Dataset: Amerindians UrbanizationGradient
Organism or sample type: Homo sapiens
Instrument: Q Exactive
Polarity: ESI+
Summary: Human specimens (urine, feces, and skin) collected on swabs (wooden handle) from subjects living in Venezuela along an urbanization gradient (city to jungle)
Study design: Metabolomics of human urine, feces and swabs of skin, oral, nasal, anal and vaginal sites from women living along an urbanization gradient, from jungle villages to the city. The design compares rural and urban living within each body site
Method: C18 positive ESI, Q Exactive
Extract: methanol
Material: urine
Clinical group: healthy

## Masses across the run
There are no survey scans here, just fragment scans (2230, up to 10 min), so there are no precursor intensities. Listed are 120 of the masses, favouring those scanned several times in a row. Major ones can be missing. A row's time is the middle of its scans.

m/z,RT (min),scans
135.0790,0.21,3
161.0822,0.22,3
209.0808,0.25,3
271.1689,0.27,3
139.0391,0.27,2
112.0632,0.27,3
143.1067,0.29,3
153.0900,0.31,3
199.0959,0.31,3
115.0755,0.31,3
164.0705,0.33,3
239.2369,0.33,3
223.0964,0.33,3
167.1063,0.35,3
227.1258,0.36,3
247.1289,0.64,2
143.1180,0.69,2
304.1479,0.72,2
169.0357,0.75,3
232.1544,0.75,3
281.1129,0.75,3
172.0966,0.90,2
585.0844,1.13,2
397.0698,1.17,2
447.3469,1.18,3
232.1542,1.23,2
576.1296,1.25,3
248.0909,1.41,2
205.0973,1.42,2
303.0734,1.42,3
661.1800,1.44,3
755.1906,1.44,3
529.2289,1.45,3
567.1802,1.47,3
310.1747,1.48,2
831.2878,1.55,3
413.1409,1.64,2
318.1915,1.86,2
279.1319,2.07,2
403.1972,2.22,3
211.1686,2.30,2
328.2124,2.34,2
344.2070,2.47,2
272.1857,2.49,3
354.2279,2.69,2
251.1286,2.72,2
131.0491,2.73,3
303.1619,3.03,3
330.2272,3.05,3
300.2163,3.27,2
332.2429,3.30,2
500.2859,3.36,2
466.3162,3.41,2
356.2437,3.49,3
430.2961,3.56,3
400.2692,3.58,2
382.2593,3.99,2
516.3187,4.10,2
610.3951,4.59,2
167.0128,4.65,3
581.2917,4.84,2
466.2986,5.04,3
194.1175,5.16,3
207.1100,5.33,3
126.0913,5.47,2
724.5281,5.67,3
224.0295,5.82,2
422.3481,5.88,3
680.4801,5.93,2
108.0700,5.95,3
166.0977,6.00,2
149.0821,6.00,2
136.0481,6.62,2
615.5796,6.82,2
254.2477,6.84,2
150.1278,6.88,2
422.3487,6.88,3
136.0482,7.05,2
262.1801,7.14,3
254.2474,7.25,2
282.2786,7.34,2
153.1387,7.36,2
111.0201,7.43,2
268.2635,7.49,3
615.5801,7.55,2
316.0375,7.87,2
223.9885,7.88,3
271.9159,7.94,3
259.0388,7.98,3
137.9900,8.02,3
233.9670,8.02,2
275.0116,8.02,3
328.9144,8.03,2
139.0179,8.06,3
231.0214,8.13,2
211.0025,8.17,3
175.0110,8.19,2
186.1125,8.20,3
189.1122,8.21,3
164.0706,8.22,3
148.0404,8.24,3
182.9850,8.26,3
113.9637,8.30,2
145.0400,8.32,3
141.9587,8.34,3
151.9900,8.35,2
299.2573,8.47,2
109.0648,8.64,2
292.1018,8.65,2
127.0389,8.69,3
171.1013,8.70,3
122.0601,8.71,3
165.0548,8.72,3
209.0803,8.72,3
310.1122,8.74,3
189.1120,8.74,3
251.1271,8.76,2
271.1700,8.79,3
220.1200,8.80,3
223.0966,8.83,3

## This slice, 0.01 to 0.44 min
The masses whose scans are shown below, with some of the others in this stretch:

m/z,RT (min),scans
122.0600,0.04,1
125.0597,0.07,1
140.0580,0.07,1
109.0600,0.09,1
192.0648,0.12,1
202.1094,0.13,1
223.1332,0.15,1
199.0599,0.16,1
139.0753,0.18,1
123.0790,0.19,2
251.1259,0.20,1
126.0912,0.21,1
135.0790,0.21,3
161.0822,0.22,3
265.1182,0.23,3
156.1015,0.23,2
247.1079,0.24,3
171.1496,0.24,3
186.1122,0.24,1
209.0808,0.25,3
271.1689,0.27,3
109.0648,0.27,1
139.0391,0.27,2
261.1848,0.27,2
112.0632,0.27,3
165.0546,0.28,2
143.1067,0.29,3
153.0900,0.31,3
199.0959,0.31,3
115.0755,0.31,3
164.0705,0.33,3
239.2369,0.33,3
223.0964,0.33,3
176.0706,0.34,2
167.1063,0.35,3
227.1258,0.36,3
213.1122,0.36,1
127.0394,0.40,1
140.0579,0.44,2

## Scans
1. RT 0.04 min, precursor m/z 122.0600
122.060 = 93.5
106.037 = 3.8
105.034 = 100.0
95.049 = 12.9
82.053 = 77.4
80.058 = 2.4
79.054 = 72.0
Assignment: Ion formula C7H8NO+; adduct and structure open.
Peak assignments:
122.060 C7H8NO+ (precursor)
105.034 C7H5O+ (NH3 lost)
95.049 C6H7O+ (HCN lost)
79.054 C6H7+ (HNCO lost)

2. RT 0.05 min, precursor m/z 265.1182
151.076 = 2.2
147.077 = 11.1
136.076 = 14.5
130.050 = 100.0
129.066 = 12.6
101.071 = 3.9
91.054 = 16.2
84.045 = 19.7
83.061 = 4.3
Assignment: Putatively Phenylacetylglutamine (C13H16N2O4, [M+H]+): NC(=O)CCC(NC(=O)Cc1ccccc1)C(=O)O.
Peak assignments:
147.077 C5H11N2O3+ from *NC(CCC(N)=O)C(=O)O
136.076 C8H10NO+ from *NC(=O)Cc1ccccc1
130.050 C5H8NO3+ from *C(CCC(N)=O)C(=O)O
129.066 C5H9N2O2+
101.071 C4H9N2O+
91.054 C7H7+ benzyl/tropylium
84.045 C4H6NO+
83.061 C4H7N2+

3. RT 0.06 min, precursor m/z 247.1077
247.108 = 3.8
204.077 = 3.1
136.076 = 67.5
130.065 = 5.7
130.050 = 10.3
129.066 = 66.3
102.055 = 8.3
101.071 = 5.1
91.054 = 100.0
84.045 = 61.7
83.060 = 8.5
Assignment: [M+H]+ of Antineoplaston A10 (C13H14N2O3); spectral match. C1(=O)NC(=O)CCC1NC(=O)Cc1ccccc1. (Organic acids and derivatives > Carboxylic acids and derivatives).
Peak assignments:
247.108 C13H15N2O3+ (precursor)
136.076 C8H10NO+ from *NC(=O)Cc1ccccc1
129.066 C5H9N2O2+ from *NC1CCC(=O)NC1=O
101.071 C4H9N2O+
91.054 C7H7+ benzyl/tropylium
84.045 C4H6NO+
83.060 C4H7N2+

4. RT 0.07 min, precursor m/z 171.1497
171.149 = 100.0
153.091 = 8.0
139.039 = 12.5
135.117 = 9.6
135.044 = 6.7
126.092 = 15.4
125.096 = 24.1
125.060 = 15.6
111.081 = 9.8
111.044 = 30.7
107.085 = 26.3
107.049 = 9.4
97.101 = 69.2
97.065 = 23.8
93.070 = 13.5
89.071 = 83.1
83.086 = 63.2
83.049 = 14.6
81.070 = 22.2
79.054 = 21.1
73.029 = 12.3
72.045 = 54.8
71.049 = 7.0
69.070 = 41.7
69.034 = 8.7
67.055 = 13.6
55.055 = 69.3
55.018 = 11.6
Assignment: Ion formula C9H19N2O+; adduct and structure open.
Peak assignments:
171.149 C9H19N2O+ (precursor)
126.092 C7H12NO+ (C2H7N lost)
125.096 C8H13O+ (CH6N2 lost)
111.081 C7H11O+ (C2H8N2 lost)
107.085 C8H11+
97.101 C7H13+ (C2H6N2O lost)
97.065 C6H9O+ (C3H10N2 lost)
93.070 C7H9+
89.071 C3H9N2O+ (C6H10 lost)
83.086 C6H11+ (C3H8N2O lost)
83.049 C5H7O+ (C4H12N2 lost)
81.070 C6H9+ (C3H10N2O lost)
79.054 C6H7+
72.045 C3H6NO+ (C6H13N lost)
71.049 C4H7O+
69.070 C5H9+
69.034 C4H5O+
67.055 C5H7+
55.055 C4H7+
55.018 C3H3O+

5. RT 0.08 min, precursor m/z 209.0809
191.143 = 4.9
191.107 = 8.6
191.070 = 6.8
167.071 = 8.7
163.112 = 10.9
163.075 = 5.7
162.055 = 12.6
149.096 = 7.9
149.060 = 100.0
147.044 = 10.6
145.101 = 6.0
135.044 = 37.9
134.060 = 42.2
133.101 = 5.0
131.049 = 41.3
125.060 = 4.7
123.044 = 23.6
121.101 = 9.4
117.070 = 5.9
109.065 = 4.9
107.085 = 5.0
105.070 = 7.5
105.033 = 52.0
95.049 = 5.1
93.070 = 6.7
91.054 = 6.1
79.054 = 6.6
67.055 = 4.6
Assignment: Ion formula C11H13O4+; adduct and structure open.
Peak assignments:
191.070 C11H11O3+ (H2O lost)
167.071 C9H11O3+ (C2H2O lost)
163.075 C10H11O2+ (CH2O2 lost)
149.060 C9H9O2+ (C2H4O2 lost)
147.044 C9H7O2+ (C2H6O2 lost)
135.044 C8H7O2+ (C3H6O2 lost)
131.049 C9H7O+ (C2H6O3 lost)
125.060 C7H9O2+ (C4H4O2 lost)
123.044 C7H7O2+ (C4H6O2 lost)
121.101 C9H13+ (C2O4 lost)
117.070 C9H9+ (C2H4O4 lost)
109.065 C7H9O+
107.085 C8H11+
105.070 C8H9+
105.033 C7H5O+
95.049 C6H7O+
93.070 C7H9+
91.054 C7H7+
79.054 C6H7+
67.055 C5H7+

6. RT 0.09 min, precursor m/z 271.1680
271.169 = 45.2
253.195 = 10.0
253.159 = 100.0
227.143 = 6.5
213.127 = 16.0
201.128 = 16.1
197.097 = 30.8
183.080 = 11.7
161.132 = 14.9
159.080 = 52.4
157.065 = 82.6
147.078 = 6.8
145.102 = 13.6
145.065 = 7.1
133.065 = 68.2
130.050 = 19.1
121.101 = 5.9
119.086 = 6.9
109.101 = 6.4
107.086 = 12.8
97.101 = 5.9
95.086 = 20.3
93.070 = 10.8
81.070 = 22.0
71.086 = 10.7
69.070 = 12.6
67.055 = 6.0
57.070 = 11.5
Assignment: Ion formula C18H23O2+; adduct and structure open. Class: Steroids and steroid derivatives.
Peak assignments:
271.169 C18H23O2+ (precursor)
253.159 C18H21O+ (H2O lost)
227.143 C16H19O+ (C2H4O lost)
213.127 C15H17O+ (C3H6O lost)
201.128 C14H17O+ (C4H6O lost)
197.097 C14H13O+ (C4H10O lost)
183.080 C13H11O+ (C5H12O lost)
161.132 C12H17+
159.080 C11H11O+
157.065 C11H9O+
145.102 C11H13+
145.065 C10H9O+
133.065 C9H9O+
121.101 C9H13+
119.086 C9H11+
109.101 C8H13+
107.086 C8H11+
97.101 C7H13+
95.086 C7H11+
93.070 C7H9+
81.070 C6H9+
71.086 C5H11+
69.070 C5H9+
67.055 C5H7+
57.070 C4H9+

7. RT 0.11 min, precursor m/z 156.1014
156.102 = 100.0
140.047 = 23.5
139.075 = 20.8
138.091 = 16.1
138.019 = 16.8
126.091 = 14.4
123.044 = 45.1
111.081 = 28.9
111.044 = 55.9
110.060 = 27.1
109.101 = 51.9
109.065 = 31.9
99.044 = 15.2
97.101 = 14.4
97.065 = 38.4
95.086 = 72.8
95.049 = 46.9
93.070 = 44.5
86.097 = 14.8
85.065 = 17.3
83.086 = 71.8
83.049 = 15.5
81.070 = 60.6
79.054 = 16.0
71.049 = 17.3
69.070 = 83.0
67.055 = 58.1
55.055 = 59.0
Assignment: Ion formula C8H14NO2+; adduct and structure open.
Peak assignments:
156.102 C8H14NO2+ (precursor)
139.075 C8H11O2+ (NH3 lost)
138.091 C8H12NO+ (H2O lost)
126.091 C7H12NO+ (CH2O lost)
111.081 C7H11O+ (CH3NO lost)
111.044 C6H7O2+ (C2H7N lost)
110.060 C6H8NO+ (C2H6O lost)
109.065 C7H9O+ (CH5NO lost)
99.044 C5H7O2+ (C3H7N lost)
97.101 C7H13+ (CHNO2 lost)
97.065 C6H9O+ (C2H5NO lost)
95.086 C7H11+ (CH3NO2 lost)
95.049 C6H7O+ (C2H7NO lost)
93.070 C7H9+ (CH5NO2 lost)
86.097 C5H12N+ (C3H2O2 lost)
85.065 C5H9O+ (C3H5NO lost)
83.086 C6H11+ (C2H3NO2 lost)
83.049 C5H7O+ (C3H7NO lost)
81.070 C6H9+ (C2H5NO2 lost)
79.054 C6H7+ (C2H7NO2 lost)
71.049 C4H7O+ (C4H7NO lost)
69.070 C5H9+ (C3H5NO2 lost)
67.055 C5H7+ (C3H7NO2 lost)
55.055 C4H7+

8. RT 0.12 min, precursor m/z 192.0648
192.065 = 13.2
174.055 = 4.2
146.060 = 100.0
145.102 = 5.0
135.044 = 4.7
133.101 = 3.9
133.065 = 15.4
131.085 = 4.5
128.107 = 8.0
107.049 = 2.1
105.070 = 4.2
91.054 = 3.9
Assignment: C10H10NO3+; most likely C10H9NO3 as [M+H]+. No structure assigned.
Peak assignments:
192.065 C10H10NO3+ (precursor)
174.055 C10H8NO2+ (H2O lost)
146.060 C9H8NO+ (CH2O2 lost)
135.044 C8H7O2+ (C2H3NO lost)
133.065 C9H9O+ (CHNO2 lost)
105.070 C8H9+ (C2HNO3 lost)
Candidates for C10H9NO3 [M+H]+, with the chance of each:
5-hydroxyindole-3-acetic acid, O=C(O)Cc1c[nH]c2ccc(O)cc12 0.11
(2-oxo-2,3-dihydro-1H-indol-3-yl)acetic acid, O=C(O)CC1C(O)=Nc2ccccc21 0.04
none of these 0.85

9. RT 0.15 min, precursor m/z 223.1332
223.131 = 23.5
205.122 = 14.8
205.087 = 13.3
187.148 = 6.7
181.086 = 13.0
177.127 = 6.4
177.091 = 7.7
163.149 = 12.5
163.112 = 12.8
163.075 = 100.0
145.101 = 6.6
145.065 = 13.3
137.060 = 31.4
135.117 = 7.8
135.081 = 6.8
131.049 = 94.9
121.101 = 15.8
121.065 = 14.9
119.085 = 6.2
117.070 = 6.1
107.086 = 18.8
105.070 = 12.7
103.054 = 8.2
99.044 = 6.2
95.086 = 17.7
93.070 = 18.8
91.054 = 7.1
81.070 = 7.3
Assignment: Ion formula C13H19O3+; adduct and structure open.
Peak assignments:
223.131 C13H19O3+ (precursor)
205.122 C13H17O2+ (H2O lost)
181.086 C10H13O3+ (C3H6 lost)
177.127 C12H17O+ (CH2O2 lost)
177.091 C11H13O2+ (C2H6O lost)
163.112 C11H15O+ (C2H4O2 lost)
163.075 C10H11O2+ (C3H8O lost)
145.101 C11H13+ (C2H6O3 lost)
145.065 C10H9O+
137.060 C8H9O2+ (C5H10O lost)
135.117 C10H15+ (C3H4O3 lost)
135.081 C9H11O+ (C4H8O2 lost)
121.101 C9H13+
121.065 C8H9O+
119.085 C9H11+
117.070 C9H9+
107.086 C8H11+
105.070 C8H9+
103.054 C8H7+
99.044 C5H7O2+
95.086 C7H11+
93.070 C7H9+
91.054 C7H7+
81.070 C6H9+

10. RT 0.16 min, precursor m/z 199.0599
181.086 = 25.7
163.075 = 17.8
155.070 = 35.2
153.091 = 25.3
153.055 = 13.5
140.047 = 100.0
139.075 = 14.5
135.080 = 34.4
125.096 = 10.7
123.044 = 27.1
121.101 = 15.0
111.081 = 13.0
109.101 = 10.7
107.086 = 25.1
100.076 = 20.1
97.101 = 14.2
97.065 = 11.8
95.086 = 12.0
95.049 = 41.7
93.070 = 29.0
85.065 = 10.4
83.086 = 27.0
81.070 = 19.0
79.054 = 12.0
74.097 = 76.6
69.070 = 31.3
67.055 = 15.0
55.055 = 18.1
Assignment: C9H11O5+; most likely C9H10O5 as [M+H]+. No structure assigned. Class: Benzene and substituted derivatives.
Peak assignments:
155.070 C8H11O3+ (CO2 lost)
153.055 C8H9O3+ (CH2O2 lost)
140.047 C7H8O3+•
123.044 C7H7O2+ (C2H4O3 lost)
111.081 C7H11O+ (C2O4 lost)
97.065 C6H9O+
95.049 C6H7O+
93.070 C7H9+
85.065 C5H9O+
83.086 C6H11+
81.070 C6H9+
79.054 C6H7+
69.070 C5H9+
67.055 C5H7+
55.055 C4H7+
Candidates for C9H10O5 [M+H]+, with the chance of each:
Syringic acid, COc1cc(C(=O)O)cc(OC)c1O 0.12
3-Hydroxy-4,5-dimethoxybenzoic acid, COc1cc(C(=O)O)cc(O)c1OC 0.12
none of these 0.76

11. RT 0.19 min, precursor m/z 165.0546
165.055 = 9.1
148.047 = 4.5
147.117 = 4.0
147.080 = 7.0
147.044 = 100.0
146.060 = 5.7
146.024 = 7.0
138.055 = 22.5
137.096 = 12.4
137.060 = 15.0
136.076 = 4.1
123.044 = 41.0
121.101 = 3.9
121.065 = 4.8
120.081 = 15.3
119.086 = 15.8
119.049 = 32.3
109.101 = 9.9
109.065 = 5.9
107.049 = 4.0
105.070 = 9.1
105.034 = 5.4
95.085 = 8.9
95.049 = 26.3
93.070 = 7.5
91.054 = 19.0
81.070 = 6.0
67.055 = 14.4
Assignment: Level 4: C9H9O3+.
Peak assignments:
165.055 C9H9O3+ (precursor)
147.044 C9H7O2+ (H2O lost)
137.060 C8H9O2+ (CO lost)
123.044 C7H7O2+ (C2H2O lost)
121.065 C8H9O+ (CO2 lost)
119.049 C8H7O+ (CH2O2 lost)
109.065 C7H9O+ (C2O2 lost)
105.034 C7H5O+ (C2H4O2 lost)
95.049 C6H7O+ (C3H2O2 lost)
93.070 C7H9+ (C2O3 lost)
91.054 C7H7+ (C2H2O3 lost)
81.070 C6H9+ (C3O3 lost)
67.055 C5H7+ (C4H2O3 lost)

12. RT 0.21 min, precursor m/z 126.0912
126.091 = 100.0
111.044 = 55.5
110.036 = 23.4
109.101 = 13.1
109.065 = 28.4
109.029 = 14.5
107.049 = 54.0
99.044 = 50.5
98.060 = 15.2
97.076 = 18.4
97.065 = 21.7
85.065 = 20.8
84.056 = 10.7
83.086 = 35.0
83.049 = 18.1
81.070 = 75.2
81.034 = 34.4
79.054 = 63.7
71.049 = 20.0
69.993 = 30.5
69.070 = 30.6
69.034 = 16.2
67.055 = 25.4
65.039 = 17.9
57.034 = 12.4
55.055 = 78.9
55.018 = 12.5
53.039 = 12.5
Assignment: Ion formula C7H12NO+; adduct and structure open.
Peak assignments:
126.091 C7H12NO+ (precursor)
109.065 C7H9O+ (NH3 lost)
98.060 C5H8NO+ (C2H4 lost)
97.065 C6H9O+ (CH3N lost)
85.065 C5H9O+ (C2H3N lost)
83.086 C6H11+ (HNCO lost)
83.049 C5H7O+ (C2H5N lost)
81.070 C6H9+ (CH3NO lost)
81.034 C5H5O+ (C2H7N lost)
79.054 C6H7+ (CH5NO lost)
71.049 C4H7O+ (C3H5N lost)
69.070 C5H9+ (C2H3NO lost)
69.034 C4H5O+ (C3H7N lost)
67.055 C5H7+ (C2H5NO lost)
65.039 C5H5+ (C2H7NO lost)
57.034 C3H5O+ (C4H7N lost)
55.055 C4H7+ (C3H5NO lost)
55.018 C3H3O+ (C4H9N lost)
53.039 C4H5+ (C3H7NO lost)

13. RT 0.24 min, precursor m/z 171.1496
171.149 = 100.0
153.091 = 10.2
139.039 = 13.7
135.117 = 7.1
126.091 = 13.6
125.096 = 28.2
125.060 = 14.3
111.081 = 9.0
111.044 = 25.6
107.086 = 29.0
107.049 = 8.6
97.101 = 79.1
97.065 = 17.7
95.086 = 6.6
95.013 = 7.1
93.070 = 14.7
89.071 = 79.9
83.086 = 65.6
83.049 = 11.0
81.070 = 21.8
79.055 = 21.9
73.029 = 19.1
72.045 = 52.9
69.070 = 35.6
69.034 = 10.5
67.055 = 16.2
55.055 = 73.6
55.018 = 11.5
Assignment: Ion formula C9H19N2O+; adduct and structure open.
Peak assignments:
171.149 C9H19N2O+ (precursor)
126.091 C7H12NO+ (C2H7N lost)
125.096 C8H13O+ (CH6N2 lost)
111.081 C7H11O+ (C2H8N2 lost)
107.086 C8H11+
97.101 C7H13+ (C2H6N2O lost)
97.065 C6H9O+ (C3H10N2 lost)
95.086 C7H11+ (C2H8N2O lost)
93.070 C7H9+
89.071 C3H9N2O+ (C6H10 lost)
83.086 C6H11+ (C3H8N2O lost)
83.049 C5H7O+ (C4H12N2 lost)
81.070 C6H9+ (C3H10N2O lost)
79.055 C6H7+
72.045 C3H6NO+ (C6H13N lost)
69.070 C5H9+
69.034 C4H5O+
67.055 C5H7+
55.055 C4H7+
55.018 C3H3O+

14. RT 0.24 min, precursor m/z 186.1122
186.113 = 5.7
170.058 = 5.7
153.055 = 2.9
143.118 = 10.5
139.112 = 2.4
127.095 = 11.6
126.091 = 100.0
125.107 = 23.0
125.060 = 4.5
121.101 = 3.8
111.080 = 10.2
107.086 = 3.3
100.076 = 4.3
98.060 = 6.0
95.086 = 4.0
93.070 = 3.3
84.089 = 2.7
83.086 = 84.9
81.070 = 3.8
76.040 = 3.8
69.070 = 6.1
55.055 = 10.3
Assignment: Ion formula C9H16NO3+; adduct and structure open.
Peak assignments:
186.113 C9H16NO3+ (precursor)
126.091 C7H12NO+ (C2H4O2 lost)
125.060 C7H9O2+ (C2H7NO lost)
111.080 C7H11O+ (C2H5NO2 lost)
100.076 C5H10NO+ (C4H6O2 lost)
98.060 C5H8NO+ (C4H8O2 lost)
83.086 C6H11+
69.070 C5H9+
55.055 C4H7+

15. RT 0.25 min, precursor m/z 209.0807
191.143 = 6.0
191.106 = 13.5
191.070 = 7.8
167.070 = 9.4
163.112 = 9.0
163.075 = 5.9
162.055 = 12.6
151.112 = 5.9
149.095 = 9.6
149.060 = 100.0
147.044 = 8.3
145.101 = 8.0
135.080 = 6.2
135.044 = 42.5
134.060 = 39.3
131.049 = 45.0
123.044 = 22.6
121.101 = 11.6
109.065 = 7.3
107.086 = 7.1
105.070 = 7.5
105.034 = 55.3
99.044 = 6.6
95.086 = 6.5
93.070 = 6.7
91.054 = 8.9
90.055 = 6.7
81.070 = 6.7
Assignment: Ion formula C11H13O4+; adduct and structure open.
Peak assignments:
191.070 C11H11O3+ (H2O lost)
167.070 C9H11O3+ (C2H2O lost)
163.075 C10H11O2+ (CH2O2 lost)
149.060 C9H9O2+ (C2H4O2 lost)
147.044 C9H7O2+ (C2H6O2 lost)
135.080 C9H11O+ (C2H2O3 lost)
135.044 C8H7O2+ (C3H6O2 lost)
131.049 C9H7O+ (C2H6O3 lost)
123.044 C7H7O2+ (C4H6O2 lost)
121.101 C9H13+ (C2O4 lost)
109.065 C7H9O+
107.086 C8H11+
105.070 C8H9+
105.034 C7H5O+
99.044 C5H7O2+
95.086 C7H11+
93.070 C7H9+
91.054 C7H7+
81.070 C6H9+

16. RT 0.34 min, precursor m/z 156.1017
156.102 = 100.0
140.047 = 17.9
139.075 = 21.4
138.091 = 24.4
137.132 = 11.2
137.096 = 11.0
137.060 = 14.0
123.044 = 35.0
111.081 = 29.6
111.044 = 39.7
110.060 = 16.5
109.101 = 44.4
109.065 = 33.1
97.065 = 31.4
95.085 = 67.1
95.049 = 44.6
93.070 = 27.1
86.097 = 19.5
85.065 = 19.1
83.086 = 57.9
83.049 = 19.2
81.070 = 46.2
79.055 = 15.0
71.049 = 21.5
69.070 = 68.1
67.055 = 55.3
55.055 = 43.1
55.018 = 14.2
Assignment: Ion formula C8H14NO2+; adduct and structure open.
Peak assignments:
156.102 C8H14NO2+ (precursor)
139.075 C8H11O2+ (NH3 lost)
138.091 C8H12NO+ (H2O lost)
111.081 C7H11O+ (CH3NO lost)
111.044 C6H7O2+ (C2H7N lost)
110.060 C6H8NO+ (C2H6O lost)
109.065 C7H9O+ (CH5NO lost)
97.065 C6H9O+ (C2H5NO lost)
95.085 C7H11+ (CH3NO2 lost)
95.049 C6H7O+ (C2H7NO lost)
93.070 C7H9+ (CH5NO2 lost)
86.097 C5H12N+ (C3H2O2 lost)
85.065 C5H9O+ (C3H5NO lost)
83.086 C6H11+ (C2H3NO2 lost)
83.049 C5H7O+ (C3H7NO lost)
81.070 C6H9+ (C2H5NO2 lost)
79.055 C6H7+ (C2H7NO2 lost)
71.049 C4H7O+ (C4H7NO lost)
69.070 C5H9+ (C3H5NO2 lost)
67.055 C5H7+ (C3H7NO2 lost)
55.055 C4H7+
55.018 C3H3O+

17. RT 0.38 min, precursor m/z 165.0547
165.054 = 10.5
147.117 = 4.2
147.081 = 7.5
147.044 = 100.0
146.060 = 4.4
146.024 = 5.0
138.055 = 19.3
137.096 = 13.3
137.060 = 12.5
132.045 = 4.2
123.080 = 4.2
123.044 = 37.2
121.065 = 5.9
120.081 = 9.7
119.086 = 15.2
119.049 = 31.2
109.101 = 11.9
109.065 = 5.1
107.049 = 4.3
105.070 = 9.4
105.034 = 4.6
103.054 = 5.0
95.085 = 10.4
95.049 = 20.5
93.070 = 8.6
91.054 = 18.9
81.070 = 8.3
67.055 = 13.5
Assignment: Ion formula C9H9O3+; adduct and structure open. May be an in-source fragment.
Peak assignments:
165.054 C9H9O3+ (precursor)
147.044 C9H7O2+ (H2O lost)
137.060 C8H9O2+ (CO lost)
123.044 C7H7O2+ (C2H2O lost)
121.065 C8H9O+ (CO2 lost)
119.049 C8H7O+ (CH2O2 lost)
109.065 C7H9O+ (C2O2 lost)
107.049 C7H7O+ (C2H2O2 lost)
105.034 C7H5O+ (C2H4O2 lost)
103.054 C8H7+ (CH2O3 lost)
95.049 C6H7O+ (C3H2O2 lost)
93.070 C7H9+ (C2O3 lost)
91.054 C7H7+ (C2H2O3 lost)
81.070 C6H9+ (C3O3 lost)
67.055 C5H7+ (C4H2O3 lost)

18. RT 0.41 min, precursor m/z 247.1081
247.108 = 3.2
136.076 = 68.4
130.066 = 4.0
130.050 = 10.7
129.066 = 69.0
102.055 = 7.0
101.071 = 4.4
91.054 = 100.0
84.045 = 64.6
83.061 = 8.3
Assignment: C13H14N2O3, seen as [M+H]+. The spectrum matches Antineoplaston A10, O=C1CCC(NC(=O)Cc2ccccc2)C(=O)N1 (MSI level 2). Class: Carboxylic acids and derivatives.
Peak assignments:
247.108 C13H15N2O3+ (precursor)
136.076 C8H10NO+ from *NC(=O)Cc1ccccc1
129.066 C5H9N2O2+ from *NC1CCC(=O)NC1=O
101.071 C4H9N2O+
91.054 C7H7+ benzyl/tropylium
84.045 C4H6NO+
83.061 C4H7N2+

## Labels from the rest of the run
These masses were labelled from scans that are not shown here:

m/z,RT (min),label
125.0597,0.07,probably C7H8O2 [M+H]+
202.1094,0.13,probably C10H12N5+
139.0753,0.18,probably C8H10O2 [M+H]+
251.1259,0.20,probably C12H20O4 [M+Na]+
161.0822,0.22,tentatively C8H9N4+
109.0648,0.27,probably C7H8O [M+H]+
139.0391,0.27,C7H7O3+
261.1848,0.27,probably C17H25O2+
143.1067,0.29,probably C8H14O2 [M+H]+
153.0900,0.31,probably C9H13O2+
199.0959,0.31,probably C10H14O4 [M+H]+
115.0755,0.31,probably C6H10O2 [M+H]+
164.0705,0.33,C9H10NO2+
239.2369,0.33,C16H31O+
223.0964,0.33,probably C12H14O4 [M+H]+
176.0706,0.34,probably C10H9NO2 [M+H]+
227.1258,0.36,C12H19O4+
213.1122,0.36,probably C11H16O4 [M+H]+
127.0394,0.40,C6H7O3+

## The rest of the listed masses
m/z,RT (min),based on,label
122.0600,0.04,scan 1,C7H8NO+
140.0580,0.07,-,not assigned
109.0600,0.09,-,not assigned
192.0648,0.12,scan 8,probably C10H9NO3 [M+H]+
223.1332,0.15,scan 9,C13H19O3+
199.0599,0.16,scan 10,probably C9H10O5 [M+H]+
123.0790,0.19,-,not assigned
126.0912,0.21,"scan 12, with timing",probably [M+NH4]+ of the molecule that gives 109.0648 (C7H8O)
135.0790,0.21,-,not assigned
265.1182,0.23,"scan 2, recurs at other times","putatively Phenylacetylglutamine, C13H16N2O4 [M+H]+ (perhaps background, or a peak's tail)"
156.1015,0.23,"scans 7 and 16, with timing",probably [M+NH4]+ of the molecule that gives 139.0753 (C8H10O2)
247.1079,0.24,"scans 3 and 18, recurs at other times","putatively Antineoplaston A10, C13H14N2O3 [M+H]+ (perhaps background, or a peak's tail)"
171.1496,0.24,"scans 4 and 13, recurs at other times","C9H19N2O+ (perhaps background, or a peak's tail)"
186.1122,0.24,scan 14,C9H16NO3+
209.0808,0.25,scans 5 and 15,C11H13O4+
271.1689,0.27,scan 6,C18H23O2+
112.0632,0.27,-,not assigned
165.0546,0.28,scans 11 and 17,C9H9O3+
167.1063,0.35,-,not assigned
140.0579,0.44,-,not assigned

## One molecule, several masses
- At 0.18 min, 2 masses probably come from one molecule, C8H10O2: 139.0753 [M+H]+ and 156.1015 [M+NH4]+.
- At 0.27 min, 2 masses probably come from one molecule, C7H8O: 109.0648 [M+H]+ and 126.0912 [M+NH4]+.